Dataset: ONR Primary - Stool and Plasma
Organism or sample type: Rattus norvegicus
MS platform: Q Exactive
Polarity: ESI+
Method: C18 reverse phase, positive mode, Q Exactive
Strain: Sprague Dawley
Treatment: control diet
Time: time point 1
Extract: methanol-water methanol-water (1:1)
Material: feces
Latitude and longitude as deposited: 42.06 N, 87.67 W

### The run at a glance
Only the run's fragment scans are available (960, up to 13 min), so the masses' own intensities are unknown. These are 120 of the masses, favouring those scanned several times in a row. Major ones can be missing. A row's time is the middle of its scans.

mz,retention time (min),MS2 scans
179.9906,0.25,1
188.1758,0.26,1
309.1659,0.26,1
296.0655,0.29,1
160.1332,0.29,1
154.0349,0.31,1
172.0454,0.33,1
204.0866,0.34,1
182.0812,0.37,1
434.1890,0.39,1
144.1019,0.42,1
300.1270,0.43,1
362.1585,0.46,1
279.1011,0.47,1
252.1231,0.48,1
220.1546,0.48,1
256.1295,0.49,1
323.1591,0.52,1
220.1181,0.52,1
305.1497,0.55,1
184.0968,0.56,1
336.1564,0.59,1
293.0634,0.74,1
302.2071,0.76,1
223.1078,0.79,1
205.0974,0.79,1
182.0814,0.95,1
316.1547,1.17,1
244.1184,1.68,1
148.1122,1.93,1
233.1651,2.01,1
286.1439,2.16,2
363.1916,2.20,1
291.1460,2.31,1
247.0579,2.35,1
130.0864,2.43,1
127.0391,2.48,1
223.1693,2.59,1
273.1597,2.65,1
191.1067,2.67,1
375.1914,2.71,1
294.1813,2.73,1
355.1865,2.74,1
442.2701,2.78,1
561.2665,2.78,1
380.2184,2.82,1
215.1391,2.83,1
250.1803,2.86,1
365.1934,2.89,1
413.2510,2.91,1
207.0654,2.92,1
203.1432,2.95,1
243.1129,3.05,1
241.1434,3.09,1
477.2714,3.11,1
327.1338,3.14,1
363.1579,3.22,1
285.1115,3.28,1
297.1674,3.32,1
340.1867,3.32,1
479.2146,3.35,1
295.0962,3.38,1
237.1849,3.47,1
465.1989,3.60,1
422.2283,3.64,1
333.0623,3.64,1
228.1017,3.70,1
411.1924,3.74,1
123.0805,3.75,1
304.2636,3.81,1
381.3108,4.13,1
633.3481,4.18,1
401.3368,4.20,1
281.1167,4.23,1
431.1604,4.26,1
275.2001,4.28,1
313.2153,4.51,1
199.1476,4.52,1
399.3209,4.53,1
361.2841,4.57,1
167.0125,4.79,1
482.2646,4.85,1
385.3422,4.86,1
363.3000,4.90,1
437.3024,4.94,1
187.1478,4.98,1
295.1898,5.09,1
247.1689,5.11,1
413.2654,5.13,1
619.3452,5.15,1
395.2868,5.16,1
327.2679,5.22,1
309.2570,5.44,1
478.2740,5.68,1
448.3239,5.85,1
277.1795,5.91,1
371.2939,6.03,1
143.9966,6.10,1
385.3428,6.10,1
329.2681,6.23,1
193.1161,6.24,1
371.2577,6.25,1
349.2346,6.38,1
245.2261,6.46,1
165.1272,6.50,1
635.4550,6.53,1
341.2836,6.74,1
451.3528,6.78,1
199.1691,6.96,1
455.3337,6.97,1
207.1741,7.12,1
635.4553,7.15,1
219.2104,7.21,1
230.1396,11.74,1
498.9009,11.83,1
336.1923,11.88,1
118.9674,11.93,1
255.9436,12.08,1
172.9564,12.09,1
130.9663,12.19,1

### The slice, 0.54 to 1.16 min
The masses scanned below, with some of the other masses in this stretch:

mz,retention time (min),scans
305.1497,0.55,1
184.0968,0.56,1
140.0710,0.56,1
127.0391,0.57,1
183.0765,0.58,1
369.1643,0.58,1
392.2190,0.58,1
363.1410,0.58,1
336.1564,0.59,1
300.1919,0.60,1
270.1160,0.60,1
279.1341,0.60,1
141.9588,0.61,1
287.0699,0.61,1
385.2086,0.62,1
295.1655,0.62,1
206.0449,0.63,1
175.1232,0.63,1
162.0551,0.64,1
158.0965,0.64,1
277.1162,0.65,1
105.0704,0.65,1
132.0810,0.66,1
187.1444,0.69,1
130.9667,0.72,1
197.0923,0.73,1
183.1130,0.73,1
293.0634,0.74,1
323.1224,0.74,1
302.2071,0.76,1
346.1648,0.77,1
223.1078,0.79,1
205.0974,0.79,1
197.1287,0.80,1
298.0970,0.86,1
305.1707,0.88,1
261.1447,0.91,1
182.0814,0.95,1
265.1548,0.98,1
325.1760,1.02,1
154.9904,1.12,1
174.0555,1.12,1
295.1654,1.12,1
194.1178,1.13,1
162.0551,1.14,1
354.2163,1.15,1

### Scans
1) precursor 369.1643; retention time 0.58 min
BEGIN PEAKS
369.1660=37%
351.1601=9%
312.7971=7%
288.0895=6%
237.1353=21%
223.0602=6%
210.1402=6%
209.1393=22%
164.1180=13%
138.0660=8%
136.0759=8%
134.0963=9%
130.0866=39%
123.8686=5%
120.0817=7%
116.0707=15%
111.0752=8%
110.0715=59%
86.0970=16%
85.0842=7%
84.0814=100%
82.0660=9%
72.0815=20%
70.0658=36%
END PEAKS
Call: Fragments with one fitting formula: 164.1180 C9H14N3+, 138.0660 C6H8N3O+, 136.0759 C8H10NO+, 134.0963 C9H12N+, 130.0866 C6H12NO2+, 120.0817 C8H10N+, 116.0707 C5H10NO2+, 110.0715 C5H8N3+, 86.0970 C5H12N+, 84.0814 C5H10N+, 82.0660 C5H8N+, 72.0815 C4H10N+, 70.0658 C4H8N+. Formula: undetermined. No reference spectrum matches.

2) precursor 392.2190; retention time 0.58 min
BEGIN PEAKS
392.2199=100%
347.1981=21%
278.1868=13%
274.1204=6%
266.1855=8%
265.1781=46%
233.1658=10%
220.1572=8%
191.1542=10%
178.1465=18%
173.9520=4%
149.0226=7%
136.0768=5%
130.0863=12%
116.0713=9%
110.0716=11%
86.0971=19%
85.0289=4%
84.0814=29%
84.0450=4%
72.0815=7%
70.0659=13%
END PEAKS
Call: Mass differences fit CH3NO to 347.1981. Fragments with one fitting formula: 136.0768 C8H10NO+, 116.0713 C5H10NO2+, 110.0716 C5H8N3+, 86.0971 C5H12N+, 85.0289 C4H5O2+, 84.0814 C5H10N+, 84.0450 C4H6NO+, 72.0815 C4H10N+, 70.0659 C4H8N+. Formula: undetermined. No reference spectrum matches.

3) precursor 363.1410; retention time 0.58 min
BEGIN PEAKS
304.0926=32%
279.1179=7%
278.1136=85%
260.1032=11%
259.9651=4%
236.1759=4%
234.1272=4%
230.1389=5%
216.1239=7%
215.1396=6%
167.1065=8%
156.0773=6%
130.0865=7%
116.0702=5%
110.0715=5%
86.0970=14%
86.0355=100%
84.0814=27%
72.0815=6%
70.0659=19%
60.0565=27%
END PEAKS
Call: Fragments with one fitting formula: 130.0865 C6H12NO2+, 110.0715 C5H8N3+, 86.0970 C5H12N+, 84.0814 C5H10N+, 72.0815 C4H10N+, 70.0659 C4H8N+. Ranked ion formulas (unconfirmed): C15H19N6O5+, score 0.26. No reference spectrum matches.

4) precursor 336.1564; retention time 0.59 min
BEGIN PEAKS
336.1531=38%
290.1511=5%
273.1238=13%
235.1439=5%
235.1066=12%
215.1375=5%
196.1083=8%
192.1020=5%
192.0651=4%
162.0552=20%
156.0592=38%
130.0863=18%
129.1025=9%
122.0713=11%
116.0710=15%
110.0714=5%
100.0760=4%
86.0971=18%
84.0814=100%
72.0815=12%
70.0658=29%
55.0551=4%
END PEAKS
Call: Fragments with one fitting formula: 129.1025 C6H13N2O+, 122.0713 C6H8N3+, 116.0710 C5H10NO2+, 110.0714 C5H8N3+, 86.0971 C5H12N+, 84.0814 C5H10N+, 72.0815 C4H10N+, 70.0658 C4H8N+. Formula: undetermined. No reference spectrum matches.

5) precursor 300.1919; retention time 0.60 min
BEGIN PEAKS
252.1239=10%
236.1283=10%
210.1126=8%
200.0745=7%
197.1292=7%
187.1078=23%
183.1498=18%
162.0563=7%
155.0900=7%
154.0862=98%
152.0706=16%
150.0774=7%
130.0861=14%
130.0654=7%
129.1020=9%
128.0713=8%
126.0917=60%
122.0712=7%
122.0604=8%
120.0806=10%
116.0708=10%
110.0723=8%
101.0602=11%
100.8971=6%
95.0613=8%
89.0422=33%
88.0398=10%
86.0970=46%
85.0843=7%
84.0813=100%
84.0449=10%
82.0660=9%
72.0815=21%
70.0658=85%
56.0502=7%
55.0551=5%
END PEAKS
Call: Ion formula probably C14H26N3O4+. Confidence 0.69.
Assigned peaks: 55.0551 C4H7+; 56.0502 C3H6N+; 70.0658 C4H8N+; 72.0815 C4H10N+; 82.0660 C5H8N+; 84.0449 C4H6NO+; 84.0813 C5H10N+; 86.0970 C5H12N+; 88.0398 C3H6NO2+; 95.0613 C5H7N2+; 101.0602 C5H9O2+; 110.0723 C5H8N3+; 116.0708 C5H10NO2+; 120.0806 C8H10N+; 122.0604 C7H8NO+; 122.0712 C6H8N3+; 126.0917 C7H12NO+; 128.0713 C6H10NO2+; 129.1020 C6H13N2O+; 130.0654 C9H8N+; 130.0861 C6H12NO2+; 152.0706 C8H10NO2+; 154.0862 C8H12NO2+; 162.0563 C9H8NO2+; 183.1498 C10H19N2O+; 187.1078 C8H15N2O3+; 197.1292 C10H17N2O2+; 210.1126 C11H16NO3+; 236.1283 C13H18NO3+

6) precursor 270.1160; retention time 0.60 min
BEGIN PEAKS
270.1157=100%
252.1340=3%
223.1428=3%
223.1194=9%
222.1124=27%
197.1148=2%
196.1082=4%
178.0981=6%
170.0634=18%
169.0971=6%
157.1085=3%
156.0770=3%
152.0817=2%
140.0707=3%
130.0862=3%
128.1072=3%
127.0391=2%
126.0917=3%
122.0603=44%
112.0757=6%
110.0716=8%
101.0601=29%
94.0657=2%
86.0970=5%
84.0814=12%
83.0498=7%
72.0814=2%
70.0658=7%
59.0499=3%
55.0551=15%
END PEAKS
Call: Mass differences fit CH4S to 222.1124. Ranked ion formulas (unconfirmed): C13H20NO3S+, score 0.55. The first would be C13H19NO3S as [M+H]+. Under C13H20NO3S+: fragment formulas: 222.1124 C12H16NO3+, 170.0634 C8H12NOS+, 140.0707 C7H10NO2+, 130.0862 C6H12NO2+, 128.1072 C7H14NO+, 127.0391 C6H7O3+, 126.0917 C7H12NO+, 122.0603 C7H8NO+, 112.0757 C6H10NO+, 101.0601 C5H9O2+, 94.0657 C6H8N+, 86.0970 C5H12N+, 84.0814 C5H10N+, 83.0498 C5H7O+, 72.0814 C4H10N+, 70.0658 C4H8N+, 59.0499 C3H7O+, 55.0551 C4H7+. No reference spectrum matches.

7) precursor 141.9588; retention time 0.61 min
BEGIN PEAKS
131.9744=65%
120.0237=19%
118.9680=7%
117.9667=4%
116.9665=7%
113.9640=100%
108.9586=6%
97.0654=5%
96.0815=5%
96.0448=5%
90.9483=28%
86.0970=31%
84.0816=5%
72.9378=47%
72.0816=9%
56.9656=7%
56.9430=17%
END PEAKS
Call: Reads as inorganic or metal-containing ion. Confidence 0.80.

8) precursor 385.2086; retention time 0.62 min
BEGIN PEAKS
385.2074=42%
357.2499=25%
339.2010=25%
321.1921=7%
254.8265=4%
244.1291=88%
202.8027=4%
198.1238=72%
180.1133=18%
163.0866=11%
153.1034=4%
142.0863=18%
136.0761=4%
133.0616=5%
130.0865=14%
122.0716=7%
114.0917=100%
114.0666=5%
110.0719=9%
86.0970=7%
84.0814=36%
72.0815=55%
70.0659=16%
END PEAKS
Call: Ion formula probably C17H29N4O6+. Another ion of the same compound would help confirm this. Confidence 0.64.
Assigned peaks: 70.0659 C4H8N+; 72.0815 C4H10N+; 84.0814 C5H10N+; 86.0970 C5H12N+; 110.0719 C5H8N3+; 114.0666 C4H8N3O+; 114.0917 C6H12NO+; 122.0716 C6H8N3+; 130.0865 C6H12NO2+; 133.0616 C4H9N2O3+; 136.0761 C8H10NO+; 142.0863 C7H12NO2+; 153.1034 C8H13N2O+; 163.0866 C9H11N2O+; 180.1133 C9H14N3O+; 198.1238 C9H16N3O2+; 244.1291 C10H18N3O4+; 321.1921 C16H25N4O3+; 385.2074 C17H29N4O6+ (precursor)

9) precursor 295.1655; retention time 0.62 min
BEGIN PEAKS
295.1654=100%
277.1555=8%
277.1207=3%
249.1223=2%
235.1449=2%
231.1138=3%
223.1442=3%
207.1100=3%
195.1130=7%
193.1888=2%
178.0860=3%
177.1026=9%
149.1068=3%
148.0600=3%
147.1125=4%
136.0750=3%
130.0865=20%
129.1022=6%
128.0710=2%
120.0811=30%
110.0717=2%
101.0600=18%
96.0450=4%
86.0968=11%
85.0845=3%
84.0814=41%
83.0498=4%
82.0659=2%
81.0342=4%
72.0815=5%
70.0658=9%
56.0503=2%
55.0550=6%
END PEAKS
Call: Ion C15H23N2O4+, likely [M+H]+ of C15H22N2O4; structure open. Confidence 0.71.
Candidates for C15H22N2O4 [M+H]+, with the chance of each: NCCCCC(NC(Cc1ccccc1)C(=O)O)C(=O)O, p=0.12; other, p=0.88
Assigned peaks: 55.0550 C4H7+; 56.0503 C3H6N+; 70.0658 C4H8N+; 72.0815 C4H10N+; 81.0342 C5H5O+; 82.0659 C5H8N+; 83.0498 C5H7O+; 84.0814 C5H10N+; 86.0968 C5H12N+; 96.0450 C5H6NO+; 101.0600 C5H9O2+; 120.0811 C8H10N+; 128.0710 C6H10NO2+; 129.1022 C6H13N2O+; 130.0865 C6H12NO2+; 147.1125 C6H15N2O2+; 148.0600 C5H10NO4+; 149.1068 C9H13N2+; 177.1026 C10H13N2O+; 178.0860 C10H12NO2+; 195.1130 C10H15N2O2+; 223.1442 C12H19N2O2+; 231.1138 C13H15N2O2+; 235.1449 C13H19N2O2+; 277.1555 C15H21N2O3+; 295.1654 C15H23N2O4+ (precursor)

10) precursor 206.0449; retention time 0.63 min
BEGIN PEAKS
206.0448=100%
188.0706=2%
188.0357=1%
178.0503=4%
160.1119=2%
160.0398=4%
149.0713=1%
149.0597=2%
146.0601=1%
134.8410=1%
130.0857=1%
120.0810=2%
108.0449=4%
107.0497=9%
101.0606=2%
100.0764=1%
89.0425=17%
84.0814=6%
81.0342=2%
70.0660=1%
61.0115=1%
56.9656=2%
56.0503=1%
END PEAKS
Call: Ion formula probably C10H8NO4+. This scan alone may not settle the call.

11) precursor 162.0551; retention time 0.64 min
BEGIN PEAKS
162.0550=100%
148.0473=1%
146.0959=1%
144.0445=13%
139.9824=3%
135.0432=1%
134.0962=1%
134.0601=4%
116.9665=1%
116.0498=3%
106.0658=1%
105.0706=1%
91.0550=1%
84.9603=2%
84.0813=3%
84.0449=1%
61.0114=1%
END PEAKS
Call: Ion C9H8NO2+, likely [M+H]+ of C9H7NO2; structure open. Confidence 0.88.
Assigned peaks: 91.0550 C7H7+; 106.0658 C7H8N+; 116.0498 C8H6N+; 134.0601 C8H8NO+; 144.0445 C9H6NO+; 162.0550 C9H8NO2+ (precursor)

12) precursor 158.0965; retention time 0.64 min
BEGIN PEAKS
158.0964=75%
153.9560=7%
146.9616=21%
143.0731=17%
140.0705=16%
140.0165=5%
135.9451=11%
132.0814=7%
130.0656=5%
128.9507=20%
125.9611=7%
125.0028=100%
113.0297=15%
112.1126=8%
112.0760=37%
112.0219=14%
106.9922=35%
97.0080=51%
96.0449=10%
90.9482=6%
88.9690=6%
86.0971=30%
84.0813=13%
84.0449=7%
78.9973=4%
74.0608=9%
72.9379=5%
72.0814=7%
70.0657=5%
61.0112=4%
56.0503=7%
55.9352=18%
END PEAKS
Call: Ion formula probably C11H12N+. Another ion of the same compound would help confirm this.

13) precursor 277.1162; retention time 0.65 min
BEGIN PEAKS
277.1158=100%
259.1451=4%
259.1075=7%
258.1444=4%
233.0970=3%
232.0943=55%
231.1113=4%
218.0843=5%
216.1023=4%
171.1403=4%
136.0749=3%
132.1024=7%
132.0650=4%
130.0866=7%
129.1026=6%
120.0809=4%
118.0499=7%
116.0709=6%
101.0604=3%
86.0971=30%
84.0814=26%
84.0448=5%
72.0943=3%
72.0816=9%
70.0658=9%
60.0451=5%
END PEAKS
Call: Ion C12H18N2NaO4+, likely [M+Na]+ of C12H18N2O4; structure open. Confidence 0.81. Likely class: Carboxylic acids and derivatives. This scan alone may not settle the call.
Assigned peaks: 60.0451 C2H6NO+; 70.0658 C4H8N+; 72.0816 C4H10N+; 84.0448 C4H6NO+; 84.0814 C5H10N+; 86.0971 C5H12N+; 101.0604 C5H9O2+; 116.0709 C5H10NO2+; 118.0499 C4H8NO3+; 120.0809 C8H10N+; 129.1026 C6H13N2O+; 130.0866 C6H12NO2+; 132.0650 C5H10NO3+; 132.1024 C6H14NO2+; 231.1113 C11H16N2NaO2+; 232.0943 C11H15NNaO3+; 277.1158 C12H18N2NaO4+ (precursor)

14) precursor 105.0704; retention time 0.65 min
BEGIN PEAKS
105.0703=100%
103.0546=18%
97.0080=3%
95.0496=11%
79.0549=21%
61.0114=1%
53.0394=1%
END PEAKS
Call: Composition C8H9+; not identified further.

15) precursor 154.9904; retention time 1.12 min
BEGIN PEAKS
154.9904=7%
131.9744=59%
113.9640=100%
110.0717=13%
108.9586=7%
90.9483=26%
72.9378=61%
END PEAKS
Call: Reads as inorganic or metal-containing ion. Confidence 0.80.

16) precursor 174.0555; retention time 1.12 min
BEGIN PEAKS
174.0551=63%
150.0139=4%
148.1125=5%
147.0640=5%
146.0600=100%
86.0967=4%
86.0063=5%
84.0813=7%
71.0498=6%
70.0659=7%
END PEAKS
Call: [M+H]+ of C10H7NO2; best candidate, uncertain: 2-quinolinecarboxylic acid, O=C(O)c1ccc2ccccc2n1. This scan alone may not settle the call. Confidence 0.63.
Candidates for C10H7NO2 [M+H]+, with the chance of each: 2-quinolinecarboxylic acid, O=C(O)c1ccc2ccccc2n1, p=0.63; other, p=0.37
Assigned peaks: 146.0600 C9H8NO+; 174.0551 C10H8NO2+ (precursor)

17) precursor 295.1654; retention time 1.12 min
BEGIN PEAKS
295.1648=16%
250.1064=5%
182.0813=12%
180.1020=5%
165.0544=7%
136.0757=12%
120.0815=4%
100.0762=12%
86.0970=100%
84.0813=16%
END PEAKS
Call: Ion C15H23N2O4+, likely [M+H]+ of C15H22N2O4; structure open. Confidence 0.94. Likely class: Carboxylic acids and derivatives.
Candidates for C15H22N2O4 [M+H]+, with the chance of each: Ile-Tyr, CCC(C)C(N)C(=O)NC(Cc1ccc(O)cc1)C(=O)O, p=0.27; H-Leu-Tyr-OH, CC(C)CC(N)C(=O)NC(Cc1ccc(O)cc1)C(=O)O, p=0.11; other, p=0.62
Assigned peaks: 84.0813 C5H10N+; 86.0970 C5H12N+; 100.0762 C5H10NO+; 120.0815 C8H10N+; 136.0757 C8H10NO+; 165.0544 C9H9O3+; 180.1020 C10H14NO2+; 182.0813 C9H12NO3+; 295.1648 C15H23N2O4+ (precursor)

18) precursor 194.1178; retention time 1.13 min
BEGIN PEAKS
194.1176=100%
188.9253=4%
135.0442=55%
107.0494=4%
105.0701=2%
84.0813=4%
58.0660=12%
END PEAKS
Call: [M]+ of C11H16NO2; best candidate, uncertain: (4-carboxyphenyl)methyl-trimethylazanium, C[N+](C)(C)Cc1ccc(C(=O)O)cc1. Confidence 0.57.
Candidates for C11H16NO2 [M]+, with the chance of each: (4-carboxyphenyl)methyl-trimethylazanium, C[N+](C)(C)Cc1ccc(C(=O)O)cc1, p=0.57; (3-carboxyphenyl)methyl-trimethylazanium, C[N+](C)(C)Cc1cccc(C(=O)O)c1, p=0.06; other, p=0.37
Assigned peaks: 58.0660 C3H8N+; 84.0813 C5H10N+; 105.0701 C8H9+; 107.0494 C7H7O+; 135.0442 C8H7O2+; 194.1176 C11H16NO2+ (precursor)

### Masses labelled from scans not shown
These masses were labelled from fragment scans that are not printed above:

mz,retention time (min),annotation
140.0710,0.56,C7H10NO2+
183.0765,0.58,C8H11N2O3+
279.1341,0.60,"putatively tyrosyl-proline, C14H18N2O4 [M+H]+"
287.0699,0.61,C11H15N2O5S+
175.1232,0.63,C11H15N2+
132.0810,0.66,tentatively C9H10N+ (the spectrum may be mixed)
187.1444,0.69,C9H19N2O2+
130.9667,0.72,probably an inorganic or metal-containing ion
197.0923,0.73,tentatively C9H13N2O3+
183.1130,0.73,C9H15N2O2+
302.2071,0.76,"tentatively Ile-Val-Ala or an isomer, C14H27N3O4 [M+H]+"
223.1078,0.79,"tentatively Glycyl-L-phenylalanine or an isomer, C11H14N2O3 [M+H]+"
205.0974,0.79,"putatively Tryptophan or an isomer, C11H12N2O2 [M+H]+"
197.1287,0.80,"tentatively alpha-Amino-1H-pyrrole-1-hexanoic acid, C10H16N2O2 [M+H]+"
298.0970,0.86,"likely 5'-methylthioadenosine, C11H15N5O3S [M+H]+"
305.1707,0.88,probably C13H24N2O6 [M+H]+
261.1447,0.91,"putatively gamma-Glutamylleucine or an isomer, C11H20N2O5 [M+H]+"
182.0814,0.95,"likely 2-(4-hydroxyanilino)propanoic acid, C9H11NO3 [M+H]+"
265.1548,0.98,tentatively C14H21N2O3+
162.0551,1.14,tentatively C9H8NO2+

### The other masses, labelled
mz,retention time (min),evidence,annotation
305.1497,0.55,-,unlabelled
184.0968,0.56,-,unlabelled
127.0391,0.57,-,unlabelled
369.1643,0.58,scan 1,unlabelled
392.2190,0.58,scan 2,unlabelled
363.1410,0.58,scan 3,unlabelled
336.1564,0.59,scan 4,unlabelled
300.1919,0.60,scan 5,tentatively C14H26N3O4+
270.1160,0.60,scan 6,unlabelled
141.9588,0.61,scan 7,probably an inorganic or metal-containing ion
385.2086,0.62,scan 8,tentatively C17H29N4O6+
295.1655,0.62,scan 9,probably C15H22N2O4 [M+H]+
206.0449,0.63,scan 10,tentatively C10H8NO4+
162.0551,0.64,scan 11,probably C9H7NO2 [M+H]+
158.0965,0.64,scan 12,tentatively C11H12N+
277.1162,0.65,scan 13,probably C12H18N2O4 [M+Na]+
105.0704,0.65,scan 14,probably C8H9+
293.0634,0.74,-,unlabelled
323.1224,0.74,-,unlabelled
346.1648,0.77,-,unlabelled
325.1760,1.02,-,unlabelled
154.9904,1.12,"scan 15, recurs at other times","probably an inorganic or metal-containing ion (perhaps background, or a peak's tail)"
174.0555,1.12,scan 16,"tentatively 2-quinolinecarboxylic acid, C10H7NO2 [M+H]+"
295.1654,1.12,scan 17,probably C15H22N2O4 [M+H]+
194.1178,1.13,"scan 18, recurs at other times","tentatively (4-carboxyphenyl)methyl-trimethylazanium, C11H16NO2 [M]+, usually a lab contaminant (perhaps background, or a peak's tail)"
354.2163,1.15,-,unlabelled